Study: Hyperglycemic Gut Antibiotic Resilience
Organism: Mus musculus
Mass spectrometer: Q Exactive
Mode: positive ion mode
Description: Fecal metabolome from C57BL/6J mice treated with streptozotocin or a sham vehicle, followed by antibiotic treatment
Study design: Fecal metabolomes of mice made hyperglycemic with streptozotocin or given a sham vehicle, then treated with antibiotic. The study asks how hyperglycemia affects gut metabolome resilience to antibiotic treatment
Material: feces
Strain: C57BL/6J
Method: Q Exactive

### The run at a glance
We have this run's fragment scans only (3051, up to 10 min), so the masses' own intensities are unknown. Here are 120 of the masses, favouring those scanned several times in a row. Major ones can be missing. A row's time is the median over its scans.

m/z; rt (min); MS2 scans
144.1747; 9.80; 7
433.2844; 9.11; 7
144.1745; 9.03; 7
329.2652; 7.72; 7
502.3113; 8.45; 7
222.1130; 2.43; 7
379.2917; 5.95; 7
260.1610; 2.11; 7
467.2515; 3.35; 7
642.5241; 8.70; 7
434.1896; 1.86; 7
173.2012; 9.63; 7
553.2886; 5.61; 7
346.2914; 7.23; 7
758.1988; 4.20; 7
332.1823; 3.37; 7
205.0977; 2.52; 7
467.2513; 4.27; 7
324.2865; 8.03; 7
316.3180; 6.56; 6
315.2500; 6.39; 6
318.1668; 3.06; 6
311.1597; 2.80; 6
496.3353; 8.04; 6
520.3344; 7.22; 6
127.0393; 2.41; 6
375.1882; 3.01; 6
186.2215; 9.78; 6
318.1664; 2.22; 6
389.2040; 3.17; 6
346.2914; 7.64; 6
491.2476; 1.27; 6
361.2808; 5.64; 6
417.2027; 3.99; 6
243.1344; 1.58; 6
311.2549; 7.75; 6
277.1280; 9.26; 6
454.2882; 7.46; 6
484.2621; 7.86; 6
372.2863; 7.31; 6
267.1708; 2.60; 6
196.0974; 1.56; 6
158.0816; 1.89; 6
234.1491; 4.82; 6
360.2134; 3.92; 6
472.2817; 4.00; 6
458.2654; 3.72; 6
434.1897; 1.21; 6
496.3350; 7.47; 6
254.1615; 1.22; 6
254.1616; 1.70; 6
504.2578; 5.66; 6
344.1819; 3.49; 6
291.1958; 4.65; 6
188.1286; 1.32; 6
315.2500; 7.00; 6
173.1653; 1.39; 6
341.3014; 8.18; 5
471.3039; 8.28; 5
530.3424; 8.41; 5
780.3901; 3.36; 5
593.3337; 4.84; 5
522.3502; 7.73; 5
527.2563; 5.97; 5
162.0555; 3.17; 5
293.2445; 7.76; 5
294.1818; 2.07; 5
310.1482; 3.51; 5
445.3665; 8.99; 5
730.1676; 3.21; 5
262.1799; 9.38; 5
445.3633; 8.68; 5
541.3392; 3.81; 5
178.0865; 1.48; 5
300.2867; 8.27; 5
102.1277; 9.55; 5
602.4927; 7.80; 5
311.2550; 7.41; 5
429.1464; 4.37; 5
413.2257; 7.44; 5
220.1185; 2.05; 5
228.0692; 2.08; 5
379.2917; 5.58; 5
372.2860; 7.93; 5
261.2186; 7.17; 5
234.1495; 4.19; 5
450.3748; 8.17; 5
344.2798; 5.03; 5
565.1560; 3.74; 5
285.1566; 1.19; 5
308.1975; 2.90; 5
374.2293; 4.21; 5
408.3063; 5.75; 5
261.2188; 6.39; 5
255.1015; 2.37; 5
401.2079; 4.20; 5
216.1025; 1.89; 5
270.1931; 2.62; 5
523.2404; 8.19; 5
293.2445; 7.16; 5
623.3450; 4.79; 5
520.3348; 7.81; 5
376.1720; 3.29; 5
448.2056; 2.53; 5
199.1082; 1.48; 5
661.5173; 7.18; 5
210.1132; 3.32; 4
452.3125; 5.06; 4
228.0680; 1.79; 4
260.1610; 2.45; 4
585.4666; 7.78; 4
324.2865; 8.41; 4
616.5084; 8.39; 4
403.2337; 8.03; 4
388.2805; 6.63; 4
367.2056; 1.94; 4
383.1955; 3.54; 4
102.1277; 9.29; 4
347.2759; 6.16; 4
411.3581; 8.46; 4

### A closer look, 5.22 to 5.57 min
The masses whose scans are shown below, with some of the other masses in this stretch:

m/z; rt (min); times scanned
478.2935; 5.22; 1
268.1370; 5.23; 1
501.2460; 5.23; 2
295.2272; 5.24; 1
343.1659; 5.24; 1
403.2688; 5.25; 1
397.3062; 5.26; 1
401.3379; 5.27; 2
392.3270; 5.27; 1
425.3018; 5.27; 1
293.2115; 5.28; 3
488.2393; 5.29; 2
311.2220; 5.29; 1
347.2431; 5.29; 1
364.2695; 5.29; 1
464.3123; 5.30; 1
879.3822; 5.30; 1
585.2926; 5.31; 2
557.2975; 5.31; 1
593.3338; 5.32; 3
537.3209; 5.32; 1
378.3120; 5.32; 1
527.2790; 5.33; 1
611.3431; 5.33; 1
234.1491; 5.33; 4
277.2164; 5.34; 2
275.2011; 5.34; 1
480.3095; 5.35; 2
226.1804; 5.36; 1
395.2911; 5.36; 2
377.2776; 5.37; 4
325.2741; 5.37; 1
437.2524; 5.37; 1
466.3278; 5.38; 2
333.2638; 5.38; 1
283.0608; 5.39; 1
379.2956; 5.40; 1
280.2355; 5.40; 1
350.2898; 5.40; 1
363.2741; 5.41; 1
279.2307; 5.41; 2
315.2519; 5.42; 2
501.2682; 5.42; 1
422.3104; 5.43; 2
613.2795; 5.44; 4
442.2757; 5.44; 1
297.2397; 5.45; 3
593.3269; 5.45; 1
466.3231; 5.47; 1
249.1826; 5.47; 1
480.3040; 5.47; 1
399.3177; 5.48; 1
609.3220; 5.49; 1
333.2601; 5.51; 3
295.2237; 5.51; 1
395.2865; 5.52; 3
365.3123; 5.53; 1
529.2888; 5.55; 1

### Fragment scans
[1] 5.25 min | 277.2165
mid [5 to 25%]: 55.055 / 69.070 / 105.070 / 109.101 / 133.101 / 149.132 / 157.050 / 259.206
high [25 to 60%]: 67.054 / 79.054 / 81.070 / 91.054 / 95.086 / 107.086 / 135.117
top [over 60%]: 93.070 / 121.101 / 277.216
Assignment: Best ion formula, uncertain: C18H29O2+.
Peak formulas, by exact mass: 55.055: C4H7+ | 67.054: C5H7+ | 69.070: C5H9+ | 79.054: C6H7+ loss of C12H22O2 | 81.070: C6H9+ loss of C12H20O2 | 91.054: C7H7+ loss of C11H22O2 | 93.070: C7H9+ loss of C11H20O2 | 95.086: C7H11+ loss of C11H18O2 | 105.070: C8H9+ loss of C10H20O2 | 107.086: C8H11+ loss of C10H18O2 | 109.101: C8H13+ loss of C10H16O2 | 121.101: C9H13+ loss of C9H16O2 | 133.101: C10H13+ loss of C8H16O2 | 135.117: C10H15+ loss of C8H14O2 | 149.132: C11H17+ loss of C7H12O2 | 259.206: C18H27O+ loss of H2O | 277.216: precursor

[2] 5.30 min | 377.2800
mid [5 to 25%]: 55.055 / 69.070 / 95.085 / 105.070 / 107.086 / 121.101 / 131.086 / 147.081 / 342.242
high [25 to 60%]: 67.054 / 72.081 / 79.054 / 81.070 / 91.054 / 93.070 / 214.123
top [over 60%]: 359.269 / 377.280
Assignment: Composition C22H37N2O3+; not identified further.
Peak formulas, by exact mass: 55.055: C4H7+ | 67.054: C5H7+ | 69.070: C5H9+ | 72.081: C4H10N+ | 79.054: C6H7+ | 81.070: C6H9+ | 91.054: C7H7+ | 93.070: C7H9+ | 95.085: C7H11+ | 105.070: C8H9+ | 107.086: C8H11+ | 121.101: C9H13+ | 131.086: C10H11+ | 147.081: C10H11O+ | 342.242: C22H32NO2+ loss of H2O + NH3 | 359.269: C22H35N2O2+ loss of H2O | 377.280: precursor

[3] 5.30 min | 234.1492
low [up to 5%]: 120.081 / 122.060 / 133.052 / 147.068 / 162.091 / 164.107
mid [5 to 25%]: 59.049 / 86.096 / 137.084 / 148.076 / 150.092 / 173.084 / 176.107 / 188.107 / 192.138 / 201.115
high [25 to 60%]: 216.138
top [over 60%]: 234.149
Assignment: Composition C14H20NO2+; not identified further. This scan alone may not settle the call.
Peak formulas, by exact mass: 59.049: C3H7O+ loss of C11H13NO | 86.096: C5H12N+ loss of C9H8O2 | 120.081: C8H10N+ loss of C6H10O2 | 122.060: C7H8NO+ loss of C7H12O | 148.076: C9H10NO+ loss of C5H10O | 150.092: C9H12NO+ loss of C5H8O | 162.091: C10H12NO+ loss of C4H8O | 164.107: C10H14NO+ loss of C4H6O | 176.107: C11H14NO+ loss of C3H6O | 188.107: C12H14NO+ loss of C2H6O | 192.138: C12H18NO+ loss of C2H2O | 216.138: C14H18NO+ loss of H2O | 234.149: precursor

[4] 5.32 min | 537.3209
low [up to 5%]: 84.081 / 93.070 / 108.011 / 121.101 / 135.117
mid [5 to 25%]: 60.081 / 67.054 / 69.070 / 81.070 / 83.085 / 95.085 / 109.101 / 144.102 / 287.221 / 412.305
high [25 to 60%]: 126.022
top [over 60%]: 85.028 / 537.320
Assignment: Likely formula C25H48N2O8S ([M+H]+, ion C25H49N2O8S+). Likely class: Fatty Acyls.
Candidates for C25H48N2O8S [M+H]+, with the chance of each: C[N+](C)(C)CC(CC(=O)[O-])OC(=O)CCCCCCCCCCCCCCC(=O)NCCS(=O)(=O)O (in silico), p=21% | none of these, p=79%
Peak formulas, by exact mass: 60.081: C3H10N+ | 67.054: C5H7+ | 69.070: C5H9+ | 81.070: C6H9+ | 83.085: C6H11+ | 84.081: C5H10N+ | 85.028: C4H5O2+ | 93.070: C7H9+ | 95.085: C7H11+ | 108.011: C2H6NO2S+ | 109.101: C8H13+ | 121.101: C9H13+ | 126.022: C2H8NO3S+ | 135.117: C10H15+ | 144.102: C7H14NO2+ | 287.221: C16H31O4+ | 412.305: C23H42NO5+ loss of C2H7NO3S | 537.320: precursor

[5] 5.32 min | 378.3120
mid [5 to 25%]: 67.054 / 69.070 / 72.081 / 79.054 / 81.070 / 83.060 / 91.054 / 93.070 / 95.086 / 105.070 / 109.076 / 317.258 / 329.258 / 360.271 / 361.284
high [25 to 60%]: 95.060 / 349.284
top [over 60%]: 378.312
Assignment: Composition C22H40N3O2+; not identified further.
Peak formulas, by exact mass: 67.054: C5H7+ | 69.070: C5H9+ | 72.081: C4H10N+ | 79.054: C6H7+ | 81.070: C6H9+ | 83.060: C4H7N2+ | 91.054: C7H7+ | 93.070: C7H9+ | 95.060: C5H7N2+ | 95.086: C7H11+ | 105.070: C8H9+ | 109.076: C6H9N2+ | 317.258: C20H33N2O+ loss of C2H7NO | 329.258: C21H33N2O+ | 349.284: C21H37N2O2+ loss of CH3N | 361.284: C22H37N2O2+ loss of NH3 | 378.312: precursor

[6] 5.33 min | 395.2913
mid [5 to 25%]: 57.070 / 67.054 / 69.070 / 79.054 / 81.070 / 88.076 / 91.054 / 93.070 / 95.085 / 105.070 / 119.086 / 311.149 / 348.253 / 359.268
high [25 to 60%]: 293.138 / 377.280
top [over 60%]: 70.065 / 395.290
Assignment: Composition C22H39N2O4+; not identified further.
Peak formulas, by exact mass: 57.070: C4H9+ | 67.054: C5H7+ | 69.070: C5H9+ | 70.065: C4H8N+ | 79.054: C6H7+ | 81.070: C6H9+ | 88.076: C4H10NO+ | 91.054: C7H7+ | 93.070: C7H9+ | 95.085: C7H11+ | 105.070: C8H9+ | 119.086: C9H11+ | 348.253: C21H34NO3+ loss of CH5NO | 359.268: C22H35N2O2+ loss of 2 H2O | 377.280: C22H37N2O3+ loss of H2O | 395.290: precursor

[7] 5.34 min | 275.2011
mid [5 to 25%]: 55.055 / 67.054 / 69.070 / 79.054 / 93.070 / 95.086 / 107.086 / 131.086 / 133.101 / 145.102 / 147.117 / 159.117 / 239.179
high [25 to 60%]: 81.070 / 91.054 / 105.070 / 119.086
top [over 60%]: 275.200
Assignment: Precursor ion composition C18H27O2+; no structure assigned.
Peak formulas, by exact mass: 55.055: C4H7+ | 67.054: C5H7+ | 69.070: C5H9+ | 79.054: C6H7+ loss of C12H20O2 | 81.070: C6H9+ loss of C12H18O2 | 91.054: C7H7+ loss of C11H20O2 | 93.070: C7H9+ loss of C11H18O2 | 95.086: C7H11+ loss of C11H16O2 | 105.070: C8H9+ loss of C10H18O2 | 107.086: C8H11+ loss of C10H16O2 | 119.086: C9H11+ loss of C9H16O2 | 131.086: C10H11+ loss of C8H16O2 | 133.101: C10H13+ loss of C8H14O2 | 145.102: C11H13+ loss of C7H14O2 | 147.117: C11H15+ loss of C7H12O2 | 159.117: C12H15+ loss of C6H12O2 | 239.179: C18H23+ loss of 2 H2O | 275.200: precursor

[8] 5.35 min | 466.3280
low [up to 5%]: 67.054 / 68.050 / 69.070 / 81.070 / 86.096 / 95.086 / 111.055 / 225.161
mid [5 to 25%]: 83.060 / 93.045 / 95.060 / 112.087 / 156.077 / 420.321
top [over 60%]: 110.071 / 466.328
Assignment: Composition C25H44N3O5+; not identified further.
Peak formulas, by exact mass: 83.060: C4H7N2+ | 86.096: C5H12N+ | 93.045: C5H5N2+ | 95.060: C5H7N2+ | 110.071: C5H8N3+ | 112.087: C5H10N3+ | 156.077: C6H10N3O2+ | 420.321: C24H42N3O3+ loss of CH2O2 | 466.328: precursor

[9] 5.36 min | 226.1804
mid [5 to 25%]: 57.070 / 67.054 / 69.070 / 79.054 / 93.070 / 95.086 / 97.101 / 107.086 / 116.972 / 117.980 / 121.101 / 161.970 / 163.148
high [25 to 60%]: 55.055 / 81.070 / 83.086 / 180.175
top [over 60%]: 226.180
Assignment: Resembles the [M+H-H2O]+ spectrum of FA 13:1;O2 (m/z 227.1642); the precursor differs by +HN -O. 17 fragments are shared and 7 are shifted. That gives C13H24NO2+. Most simply O replaced by NH (such as acid to amide), position undetermined. The link is tentative.
Peak formulas, by exact mass: 55.055: C4H7+ loss of C9H17NO2 | 57.070: C4H9+ loss of C9H15NO2 | 67.054: C5H7+ loss of C8H17NO2 | 69.070: C5H9+ loss of C8H15NO2 | 79.054: C6H7+ loss of C7H17NO2 | 81.070: C6H9+ loss of C7H15NO2 | 83.086: C6H11+ loss of C7H13NO2 | 93.070: C7H9+ loss of C6H15NO2 | 95.086: C7H11+ loss of C6H13NO2 | 97.101: C7H13+ loss of C6H11NO2 | 107.086: C8H11+ loss of C5H13NO2 | 121.101: C9H13+ loss of C4H11NO2 | 163.148: C12H19+ loss of CH5NO2 | 180.175: C12H22N+ loss of CH2O2 | 226.180: precursor

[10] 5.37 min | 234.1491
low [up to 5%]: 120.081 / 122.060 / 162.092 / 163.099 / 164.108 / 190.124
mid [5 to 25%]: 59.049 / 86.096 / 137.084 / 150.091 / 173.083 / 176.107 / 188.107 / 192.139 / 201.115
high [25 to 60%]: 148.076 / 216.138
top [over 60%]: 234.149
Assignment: Composition C14H20NO2+; not identified further.
Peak formulas, by exact mass: 59.049: C3H7O+ loss of C11H13NO | 86.096: C5H12N+ loss of C9H8O2 | 120.081: C8H10N+ loss of C6H10O2 | 122.060: C7H8NO+ loss of C7H12O | 148.076: C9H10NO+ loss of C5H10O | 150.091: C9H12NO+ loss of C5H8O | 162.092: C10H12NO+ loss of C4H8O | 164.108: C10H14NO+ loss of C4H6O | 176.107: C11H14NO+ loss of C3H6O | 188.107: C12H14NO+ loss of C2H6O | 190.124: C12H16NO+ loss of C2H4O | 192.139: C12H18NO+ loss of C2H2O | 216.138: C14H18NO+ loss of H2O | 234.149: precursor

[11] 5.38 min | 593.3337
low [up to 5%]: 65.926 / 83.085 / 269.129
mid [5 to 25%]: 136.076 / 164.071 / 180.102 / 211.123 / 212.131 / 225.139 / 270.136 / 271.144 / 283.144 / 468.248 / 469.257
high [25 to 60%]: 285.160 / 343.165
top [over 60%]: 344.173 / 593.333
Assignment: Likely formula C33H44N4O6 ([M+H]+, ion C33H45N4O6+). Likely class: Tetrapyrroles and derivatives.
Candidates for C33H44N4O6 [M+H]+, with the chance of each: CCC1=C(C)C(CC2=NC(=Cc3[nH]c(CC4NC(=O)C(C)C4CC)c(C)c3CCC(=O)O)C(CCC(=O)O)=C2C)NC1=O (in silico), p=17% | none of these, p=83%
Peak formulas, by exact mass: 83.085: C6H11+ | 136.076: C8H10NO+ | 164.071: C9H10NO2+ | 180.102: C10H14NO2+ | 211.123: C14H15N2+ | 225.139: C15H17N2+ | 271.144: C16H19N2O2+ | 283.144: C17H19N2O2+ | 285.160: C17H21N2O2+ | 469.257: C28H37O6+ loss of C5H8N4 | 593.333: precursor

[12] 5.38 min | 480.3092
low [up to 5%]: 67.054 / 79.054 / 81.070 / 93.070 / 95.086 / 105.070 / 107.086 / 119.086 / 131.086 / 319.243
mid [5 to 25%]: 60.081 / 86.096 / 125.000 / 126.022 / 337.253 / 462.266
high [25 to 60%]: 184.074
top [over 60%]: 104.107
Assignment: [M+H]+ of LPC 15:1, C23H46NO7P (rule-based lipid annotation).
Peak formulas, by exact mass: 60.081: C3H10N+ | 86.096: C5H12N+ | 104.107: C5H14NO+ | 125.000: C2H6O4P+

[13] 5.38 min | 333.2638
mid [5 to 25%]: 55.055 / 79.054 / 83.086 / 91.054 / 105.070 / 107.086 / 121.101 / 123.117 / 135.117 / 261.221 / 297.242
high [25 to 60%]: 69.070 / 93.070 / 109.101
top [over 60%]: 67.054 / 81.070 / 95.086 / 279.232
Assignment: Best ion formula, uncertain: C18H37O5+. This ion alone may not settle the call.
Peak formulas, by exact mass: 55.055: C4H7+ | 67.054: C5H7+ | 69.070: C5H9+ | 79.054: C6H7+ | 81.070: C6H9+ | 83.086: C6H11+ | 91.054: C7H7+ | 93.070: C7H9+ | 95.086: C7H11+ | 105.070: C8H9+ | 107.086: C8H11+ | 109.101: C8H13+ | 121.101: C9H13+ | 123.117: C9H15+ | 135.117: C10H15+ | 261.221: C18H29O+ | 279.232: C18H31O2+ loss of 3 H2O | 297.242: C18H33O3+ loss of 2 H2O

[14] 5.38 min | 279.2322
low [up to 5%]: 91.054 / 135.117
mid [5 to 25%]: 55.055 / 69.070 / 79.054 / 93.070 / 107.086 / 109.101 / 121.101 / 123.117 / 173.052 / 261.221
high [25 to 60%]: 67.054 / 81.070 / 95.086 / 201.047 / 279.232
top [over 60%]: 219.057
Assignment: Composition C18H31O2+; not identified further.

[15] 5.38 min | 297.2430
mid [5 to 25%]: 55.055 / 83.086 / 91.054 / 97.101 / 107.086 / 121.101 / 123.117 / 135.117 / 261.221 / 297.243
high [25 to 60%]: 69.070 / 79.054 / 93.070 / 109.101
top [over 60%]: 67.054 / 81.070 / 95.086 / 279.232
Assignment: Best ion formula, uncertain: C18H33O3+. Possibly formed in the source.
Peak formulas, by exact mass: 55.055: C4H7+ | 67.054: C5H7+ | 69.070: C5H9+ | 79.054: C6H7+ | 81.070: C6H9+ | 83.086: C6H11+ | 91.054: C7H7+ | 93.070: C7H9+ | 95.086: C7H11+ | 97.101: C7H13+ | 107.086: C8H11+ loss of C10H22O3 | 109.101: C8H13+ loss of C10H20O3 | 121.101: C9H13+ loss of C9H20O3 | 123.117: C9H15+ loss of C9H18O3 | 135.117: C10H15+ loss of C8H18O3 | 261.221: C18H29O+ loss of 2 H2O | 279.232: C18H31O2+ loss of H2O | 297.243: precursor

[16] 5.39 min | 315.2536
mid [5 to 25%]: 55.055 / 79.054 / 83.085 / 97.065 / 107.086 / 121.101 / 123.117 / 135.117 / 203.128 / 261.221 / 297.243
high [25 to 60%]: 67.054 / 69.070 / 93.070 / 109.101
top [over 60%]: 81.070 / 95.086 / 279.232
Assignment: A weak lead: FA 18:1;O2, C18H34O4, [M+H]+.
Peak formulas, by exact mass: 55.055: C4H7+ | 67.054: C5H7+ | 69.070: C5H9+ | 79.054: C6H7+ | 81.070: C6H9+ | 83.085: C6H11+ | 93.070: C7H9+ | 95.086: C7H11+ | 97.065: C6H9O+ | 107.086: C8H11+ | 109.101: C8H13+ | 121.101: C9H13+ | 123.117: C9H15+ loss of C9H20O4 | 135.117: C10H15+ | 203.128: C10H19O4+ loss of C8H16 | 261.221: C18H29O+ loss of 3 H2O | 279.232: C18H31O2+ loss of 2 H2O | 297.243: C18H33O3+ loss of H2O

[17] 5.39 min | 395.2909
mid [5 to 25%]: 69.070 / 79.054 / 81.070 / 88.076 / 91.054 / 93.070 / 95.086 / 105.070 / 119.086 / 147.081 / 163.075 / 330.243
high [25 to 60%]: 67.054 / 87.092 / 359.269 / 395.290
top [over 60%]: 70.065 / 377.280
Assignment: Composition C22H39N2O4+; not identified further.
Peak formulas, by exact mass: 67.054: C5H7+ | 69.070: C5H9+ | 70.065: C4H8N+ | 79.054: C6H7+ | 81.070: C6H9+ | 87.092: C4H11N2+ | 88.076: C4H10NO+ | 91.054: C7H7+ | 93.070: C7H9+ | 95.086: C7H11+ | 105.070: C8H9+ | 119.086: C9H11+ | 147.081: C10H11O+ | 163.075: C10H11O2+ | 330.243: C21H32NO2+ | 359.269: C22H35N2O2+ loss of 2 H2O | 377.280: C22H37N2O3+ loss of H2O | 395.290: precursor

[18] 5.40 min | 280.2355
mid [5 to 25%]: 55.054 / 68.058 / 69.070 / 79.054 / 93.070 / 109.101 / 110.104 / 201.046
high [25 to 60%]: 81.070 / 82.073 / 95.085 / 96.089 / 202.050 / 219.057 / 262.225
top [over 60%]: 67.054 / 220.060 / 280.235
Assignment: Best ion formula, uncertain: C18H31O2+. The selected precursor is its M+1 isotope peak.

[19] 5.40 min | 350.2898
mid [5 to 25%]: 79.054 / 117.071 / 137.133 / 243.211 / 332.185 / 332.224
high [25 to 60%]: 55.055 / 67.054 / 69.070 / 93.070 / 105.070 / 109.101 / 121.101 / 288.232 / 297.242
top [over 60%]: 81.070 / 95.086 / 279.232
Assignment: Likely formula C18H36O5 ([M+NH4]+, ion C18H40NO5+). Likely class: Fatty Acyls.
Candidates for C18H36O5 [M+NH4]+, with the chance of each: Isophloionolic acid, O=C(O)CCCCCCCC(O)C(O)CCCCCCCCO, p=19% | none of these, p=81%
Peak formulas, by exact mass: 55.055: C4H7+ | 67.054: C5H7+ | 69.070: C5H9+ | 79.054: C6H7+ | 81.070: C6H9+ | 93.070: C7H9+ | 95.086: C7H11+ | 105.070: C8H9+ | 109.101: C8H13+ | 117.071: C9H9+ | 121.101: C9H13+ | 137.133: C10H17+ | 279.232: C18H31O2+ | 297.242: C18H33O3+ loss of 2 H2O + NH3

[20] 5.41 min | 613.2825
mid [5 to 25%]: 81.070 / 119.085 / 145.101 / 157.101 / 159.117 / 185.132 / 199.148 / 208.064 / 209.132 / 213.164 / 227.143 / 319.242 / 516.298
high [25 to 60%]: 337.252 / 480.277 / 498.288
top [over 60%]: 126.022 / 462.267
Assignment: [M+NH4]+ of C26H45NO10S2; a weak lead is 3-Sulfocholyltaurine, CC(CCC(=O)NCCS(=O)(=O)O)C1CCC2C3C(O)CC4CC(OS(=O)(=O)O)CCC4(C)C3CC(O)C12C or something close to it. Likely class: Steroids and steroid derivatives.
Candidates for C26H45NO10S2 [M+NH4]+, with the chance of each: 3-Sulfocholyltaurine, CC(CCC(=O)NCCS(=O)(=O)O)C1CCC2C3C(O)CC4CC(OS(=O)(=O)O)CCC4(C)C3CC(O)C12C, p=26% | CC(CCC(=O)NCCS(=O)(=O)O)C1CCC2C3C(OS(=O)(=O)O)CC4CC(O)CCC4(C)C3CC(O)C12C, p=16% | none of these, p=58%
Peak formulas, by exact mass: 81.070: C6H9+ | 119.085: C9H11+ | 126.022: C2H8NO3S+ | 145.101: C11H13+ | 157.101: C12H13+ | 159.117: C12H15+ | 185.132: C14H17+ | 199.148: C15H19+ | 208.064: C7H14NO4S+ | 213.164: C16H21+ | 227.143: C16H19O+ | 498.288: C23H48NO6S2+ loss of C3HNO4 | 516.298: C26H46NO7S+ loss of H3NO3S

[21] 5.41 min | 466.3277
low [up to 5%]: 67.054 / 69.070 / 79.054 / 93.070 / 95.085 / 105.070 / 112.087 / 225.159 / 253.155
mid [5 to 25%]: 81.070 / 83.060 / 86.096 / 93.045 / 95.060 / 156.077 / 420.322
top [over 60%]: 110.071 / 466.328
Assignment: Composition C25H44N3O5+; not identified further.
Peak formulas, by exact mass: 67.054: C5H7+ | 81.070: C6H9+ | 83.060: C4H7N2+ | 86.096: C5H12N+ | 93.045: C5H5N2+ | 95.060: C5H7N2+ | 95.085: C7H11+ | 105.070: C8H9+ | 110.071: C5H8N3+ | 112.087: C5H10N3+ | 156.077: C6H10N3O2+ | 225.159: C12H21N2O2+ | 420.322: C24H42N3O3+ loss of CH2O2 | 466.328: precursor

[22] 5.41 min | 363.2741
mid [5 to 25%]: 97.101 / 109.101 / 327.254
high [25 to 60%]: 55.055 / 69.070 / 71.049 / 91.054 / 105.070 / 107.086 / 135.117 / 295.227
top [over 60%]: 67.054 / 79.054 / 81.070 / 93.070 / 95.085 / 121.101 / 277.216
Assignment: Probably MG 16:0;O2, C19H38O6, as [M+H]+.
Peak formulas, by exact mass: 55.055: C4H7+ | 67.054: C5H7+ | 69.070: C5H9+ | 71.049: C4H7O+ | 79.054: C6H7+ | 81.070: C6H9+ | 91.054: C7H7+ | 93.070: C7H9+ | 95.085: C7H11+ | 97.101: C7H13+ | 105.070: C8H9+ | 107.086: C8H11+ | 109.101: C8H13+ | 121.101: C9H13+ | 135.117: C10H15+ | 277.216: C18H29O2+ | 295.227: C18H31O3+ | 327.254: C19H35O4+ loss of 2 H2O

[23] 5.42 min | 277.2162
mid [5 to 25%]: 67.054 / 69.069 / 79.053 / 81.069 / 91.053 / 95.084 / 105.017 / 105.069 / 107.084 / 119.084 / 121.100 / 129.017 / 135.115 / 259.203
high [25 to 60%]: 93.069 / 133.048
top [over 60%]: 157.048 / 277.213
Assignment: Composition C18H29O2+; not identified further.
Peak formulas, by exact mass: 67.054: C5H7+ | 69.069: C5H9+ | 79.053: C6H7+ loss of C12H22O2 | 81.069: C6H9+ loss of C12H20O2 | 91.053: C7H7+ loss of C11H22O2 | 93.069: C7H9+ loss of C11H20O2 | 95.084: C7H11+ loss of C11H18O2 | 105.069: C8H9+ loss of C10H20O2 | 107.084: C8H11+ loss of C10H18O2 | 119.084: C9H11+ loss of C9H18O2 | 121.100: C9H13+ loss of C9H16O2 | 135.115: C10H15+ loss of C8H14O2 | 259.203: C18H27O+ loss of H2O

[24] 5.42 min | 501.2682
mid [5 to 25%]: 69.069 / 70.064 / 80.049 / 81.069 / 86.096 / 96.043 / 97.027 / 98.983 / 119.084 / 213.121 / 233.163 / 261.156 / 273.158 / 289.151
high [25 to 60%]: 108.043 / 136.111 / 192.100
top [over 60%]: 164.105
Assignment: Best ion formula, uncertain: C26H37N4O6+.
Peak formulas, by exact mass: 69.069: C5H9+ | 70.064: C4H8N+ | 80.049: C5H6N+ | 81.069: C6H9+ | 86.096: C5H12N+ | 96.043: C5H6NO+ | 97.027: C5H5O2+ | 108.043: C6H6NO+ | 119.084: C9H11+ | 136.111: C9H14N+ | 261.156: C10H21N4O4+ | 289.151: C11H21N4O5+

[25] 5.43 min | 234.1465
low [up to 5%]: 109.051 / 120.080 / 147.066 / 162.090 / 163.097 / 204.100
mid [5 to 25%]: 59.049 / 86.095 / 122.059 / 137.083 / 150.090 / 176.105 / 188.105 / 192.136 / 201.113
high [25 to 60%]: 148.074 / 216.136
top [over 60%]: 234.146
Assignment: Best ion formula, uncertain: C14H20NO2+. This scan alone may not settle the call.
Peak formulas, by exact mass: 59.049: C3H7O+ loss of C11H13NO | 86.095: C5H12N+ loss of C9H8O2 | 120.080: C8H10N+ loss of C6H10O2 | 122.059: C7H8NO+ loss of C7H12O | 148.074: C9H10NO+ loss of C5H10O | 150.090: C9H12NO+ loss of C5H8O | 162.090: C10H12NO+ loss of C4H8O | 176.105: C11H14NO+ loss of C3H6O | 188.105: C12H14NO+ loss of C2H6O | 192.136: C12H18NO+ loss of C2H2O | 204.100: C12H14NO2+ loss of C2H6 | 216.136: C14H18NO+ loss of H2O | 234.146: precursor

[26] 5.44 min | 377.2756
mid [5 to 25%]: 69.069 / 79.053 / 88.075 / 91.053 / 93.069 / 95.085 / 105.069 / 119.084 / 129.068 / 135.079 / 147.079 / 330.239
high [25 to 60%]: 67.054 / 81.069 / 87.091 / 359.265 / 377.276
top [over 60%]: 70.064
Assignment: Best ion formula, uncertain: C22H37N2O3+. This scan alone may not settle the call.
Peak formulas, by exact mass: 67.054: C5H7+ | 69.069: C5H9+ | 70.064: C4H8N+ | 79.053: C6H7+ | 81.069: C6H9+ | 87.091: C4H11N2+ | 88.075: C4H10NO+ | 91.053: C7H7+ | 93.069: C7H9+ | 95.085: C7H11+ | 105.069: C8H9+ | 119.084: C9H11+ | 129.068: C10H9+ | 135.079: C9H11O+ | 147.079: C10H11O+ | 330.239: C21H32NO2+ loss of CH5NO | 359.265: C22H35N2O2+ loss of H2O | 377.276: precursor

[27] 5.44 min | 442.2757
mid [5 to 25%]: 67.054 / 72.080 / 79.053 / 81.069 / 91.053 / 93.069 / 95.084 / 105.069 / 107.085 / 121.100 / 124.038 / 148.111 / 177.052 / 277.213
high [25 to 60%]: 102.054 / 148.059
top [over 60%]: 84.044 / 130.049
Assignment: Composition C23H40NO7+; not identified further. Likely class: Carboxylic acids and derivatives. This scan alone may not settle the call.
Peak formulas, by exact mass: 67.054: C5H7+ | 72.080: C4H10N+ | 79.053: C6H7+ | 81.069: C6H9+ | 84.044: C4H6NO+ | 91.053: C7H7+ | 93.069: C7H9+ | 95.084: C7H11+ | 102.054: C4H8NO2+ | 105.069: C8H9+ | 107.085: C8H11+ | 121.100: C9H13+ | 124.038: C6H6NO2+ | 130.049: C5H8NO3+ | 148.059: C5H10NO4+ | 148.111: C10H14N+ | 277.213: C18H29O2+ loss of C5H11NO5

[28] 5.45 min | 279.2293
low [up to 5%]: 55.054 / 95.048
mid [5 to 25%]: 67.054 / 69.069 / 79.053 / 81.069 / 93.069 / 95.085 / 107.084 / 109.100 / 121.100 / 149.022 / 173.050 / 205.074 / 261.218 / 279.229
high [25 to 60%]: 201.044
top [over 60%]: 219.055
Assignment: Composition C18H31O2+; not identified further.

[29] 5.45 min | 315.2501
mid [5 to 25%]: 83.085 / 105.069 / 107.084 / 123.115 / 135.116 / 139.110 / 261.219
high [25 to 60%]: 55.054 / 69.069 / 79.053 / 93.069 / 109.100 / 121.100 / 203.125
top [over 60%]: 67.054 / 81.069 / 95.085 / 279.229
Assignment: Tentatively Dibutyl sebacate, CCCCOC(=O)CCCCCCCCC(=O)OCCCC (C18H34O4, [M+H]+). This scan alone may not settle the call.
Candidates for C18H34O4 [M+H]+, with the chance of each: Dibutyl sebacate, CCCCOC(=O)CCCCCCCCC(=O)OCCCC, p=56% | none of these, p=44%
Peak formulas, by exact mass: 55.054: C4H7+ | 67.054: C5H7+ | 69.069: C5H9+ | 79.053: C6H7+ | 81.069: C6H9+ | 83.085: C6H11+ | 93.069: C7H9+ | 95.085: C7H11+ | 105.069: C8H9+ | 107.084: C8H11+ | 109.100: C8H13+ | 121.100: C9H13+ | 123.115: C9H15+ loss of C9H20O4 | 135.116: C10H15+ | 139.110: C9H15O+ loss of C9H20O3 | 203.125: C10H19O4+ loss of C8H16 | 261.219: C18H29O+ loss of 3 H2O | 279.229: C18H31O2+ loss of 2 H2O

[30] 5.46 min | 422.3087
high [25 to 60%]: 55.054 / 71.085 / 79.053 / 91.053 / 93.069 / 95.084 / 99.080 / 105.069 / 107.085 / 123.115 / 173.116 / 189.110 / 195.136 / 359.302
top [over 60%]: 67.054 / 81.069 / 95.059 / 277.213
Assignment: Composition C21H44NO7+; not identified further. Likely class: Fatty Acyls. This scan alone may not settle the call.
Peak formulas, by exact mass: 55.054: C4H7+ | 67.054: C5H7+ | 71.085: C5H11+ | 79.053: C6H7+ | 81.069: C6H9+ | 91.053: C7H7+ | 93.069: C7H9+ | 95.084: C7H11+ | 99.080: C6H11O+ | 105.069: C8H9+ | 107.085: C8H11+ | 123.115: C9H15+ | 173.116: C9H17O3+ | 189.110: C9H17O4+ | 195.136: C12H19O2+ | 277.213: C18H29O2+

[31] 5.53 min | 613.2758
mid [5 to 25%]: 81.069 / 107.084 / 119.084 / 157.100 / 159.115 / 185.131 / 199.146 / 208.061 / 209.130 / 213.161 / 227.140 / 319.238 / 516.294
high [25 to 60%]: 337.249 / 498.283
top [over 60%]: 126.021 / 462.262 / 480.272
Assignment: [M+NH4]+ of C26H45NO10S2; a weak lead is 3-Sulfocholyltaurine, CC(CCC(=O)NCCS(=O)(=O)O)C1CCC2C3C(O)CC4CC(OS(=O)(=O)O)CCC4(C)C3CC(O)C12C or something close to it. Likely class: Steroids and steroid derivatives.
Candidates for C26H45NO10S2 [M+NH4]+, with the chance of each: 3-Sulfocholyltaurine, CC(CCC(=O)NCCS(=O)(=O)O)C1CCC2C3C(O)CC4CC(OS(=O)(=O)O)CCC4(C)C3CC(O)C12C, p=26% | CC(CCC(=O)NCCS(=O)(=O)O)C1CCC2C3C(OS(=O)(=O)O)CC4CC(O)CCC4(C)C3CC(O)C12C, p=16% | none of these, p=58%
Peak formulas, by exact mass: 81.069: C6H9+ | 107.084: C8H11+ | 119.084: C9H11+ | 126.021: C2H8NO3S+ | 157.100: C12H13+ | 159.115: C12H15+ | 185.131: C14H17+ | 213.161: C11H21N2O2+

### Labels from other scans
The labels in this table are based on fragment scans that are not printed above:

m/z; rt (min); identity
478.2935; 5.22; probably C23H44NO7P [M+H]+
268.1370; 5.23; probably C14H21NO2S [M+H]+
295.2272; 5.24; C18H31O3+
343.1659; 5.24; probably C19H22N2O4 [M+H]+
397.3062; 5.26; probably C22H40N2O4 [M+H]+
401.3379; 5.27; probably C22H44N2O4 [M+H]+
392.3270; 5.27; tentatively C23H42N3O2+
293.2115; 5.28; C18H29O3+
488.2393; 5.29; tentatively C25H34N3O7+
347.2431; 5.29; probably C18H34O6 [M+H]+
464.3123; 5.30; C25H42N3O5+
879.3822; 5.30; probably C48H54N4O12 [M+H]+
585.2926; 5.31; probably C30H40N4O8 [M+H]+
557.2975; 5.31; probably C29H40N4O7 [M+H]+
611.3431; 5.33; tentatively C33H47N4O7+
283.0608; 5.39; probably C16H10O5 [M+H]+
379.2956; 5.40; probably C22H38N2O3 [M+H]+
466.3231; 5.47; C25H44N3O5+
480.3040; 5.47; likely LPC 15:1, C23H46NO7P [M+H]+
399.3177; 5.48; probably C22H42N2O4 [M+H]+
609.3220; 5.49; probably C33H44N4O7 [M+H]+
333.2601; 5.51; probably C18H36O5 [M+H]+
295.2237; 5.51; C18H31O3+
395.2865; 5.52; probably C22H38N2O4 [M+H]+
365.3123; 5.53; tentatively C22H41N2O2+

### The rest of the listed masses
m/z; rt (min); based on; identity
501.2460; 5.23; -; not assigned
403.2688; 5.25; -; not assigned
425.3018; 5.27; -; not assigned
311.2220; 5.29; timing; probably [M+H-2H2O]+ of the molecule that gives 347.2431 (C18H34O6)
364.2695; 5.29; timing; probably [M+NH4]+ of the molecule that gives 347.2431 (C18H34O6)
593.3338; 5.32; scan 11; probably C33H44N4O6 [M+H]+
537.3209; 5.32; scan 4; probably C25H48N2O8S [M+H]+
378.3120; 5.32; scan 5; C22H40N3O2+
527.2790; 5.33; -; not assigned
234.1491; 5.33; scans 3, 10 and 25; probably C14H20NO2+
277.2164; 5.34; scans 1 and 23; tentatively C18H29O2+
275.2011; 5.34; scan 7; C18H27O2+
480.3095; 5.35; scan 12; LPC 15:1, C23H46NO7P [M+H]+
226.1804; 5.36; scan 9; C13H24NO2+
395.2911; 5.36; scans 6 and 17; C22H39N2O4+
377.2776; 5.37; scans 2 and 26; C22H37N2O3+
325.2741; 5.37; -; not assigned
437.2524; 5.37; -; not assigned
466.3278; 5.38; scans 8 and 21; C25H44N3O5+
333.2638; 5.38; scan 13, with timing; probably [M+H]+ of the molecule that gives 350.2898 (C18H36O5)
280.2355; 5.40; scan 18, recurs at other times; perhaps an isotope peak of C18H31O2+ (perhaps background, or a peak's tail)
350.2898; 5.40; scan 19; probably C18H36O5 [M+NH4]+
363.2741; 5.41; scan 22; likely MG 16:0;O2, C19H38O6 [M+H]+
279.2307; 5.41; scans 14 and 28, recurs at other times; probably C18H31O2+ (perhaps background, or a peak's tail)
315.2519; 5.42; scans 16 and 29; tentatively FA 18:1;O2, C18H34O4 [M+H]+
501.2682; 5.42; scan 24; tentatively C26H37N4O6+
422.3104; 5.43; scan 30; probably C21H44NO7+
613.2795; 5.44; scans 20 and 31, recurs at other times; tentatively 3-Sulfocholyltaurine or an isomer, C26H45NO10S2 [M+NH4]+ (perhaps background, or a peak's tail)
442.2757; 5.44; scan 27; probably C23H40NO7+
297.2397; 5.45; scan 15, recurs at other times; tentatively C18H33O3+ (perhaps background, or a peak's tail)
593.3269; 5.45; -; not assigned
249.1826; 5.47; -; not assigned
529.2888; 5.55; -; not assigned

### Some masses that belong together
- At 5.29 min, 3 masses probably come from one molecule, C18H34O6: 347.2431 [M+H]+, 364.2695 [M+NH4]+ and 311.2220 [M+H-2H2O]+.
- At 5.40 min, 2 masses probably come from one molecule, C18H36O5: 350.2898 [M+NH4]+ and 333.2638 [M+H]+.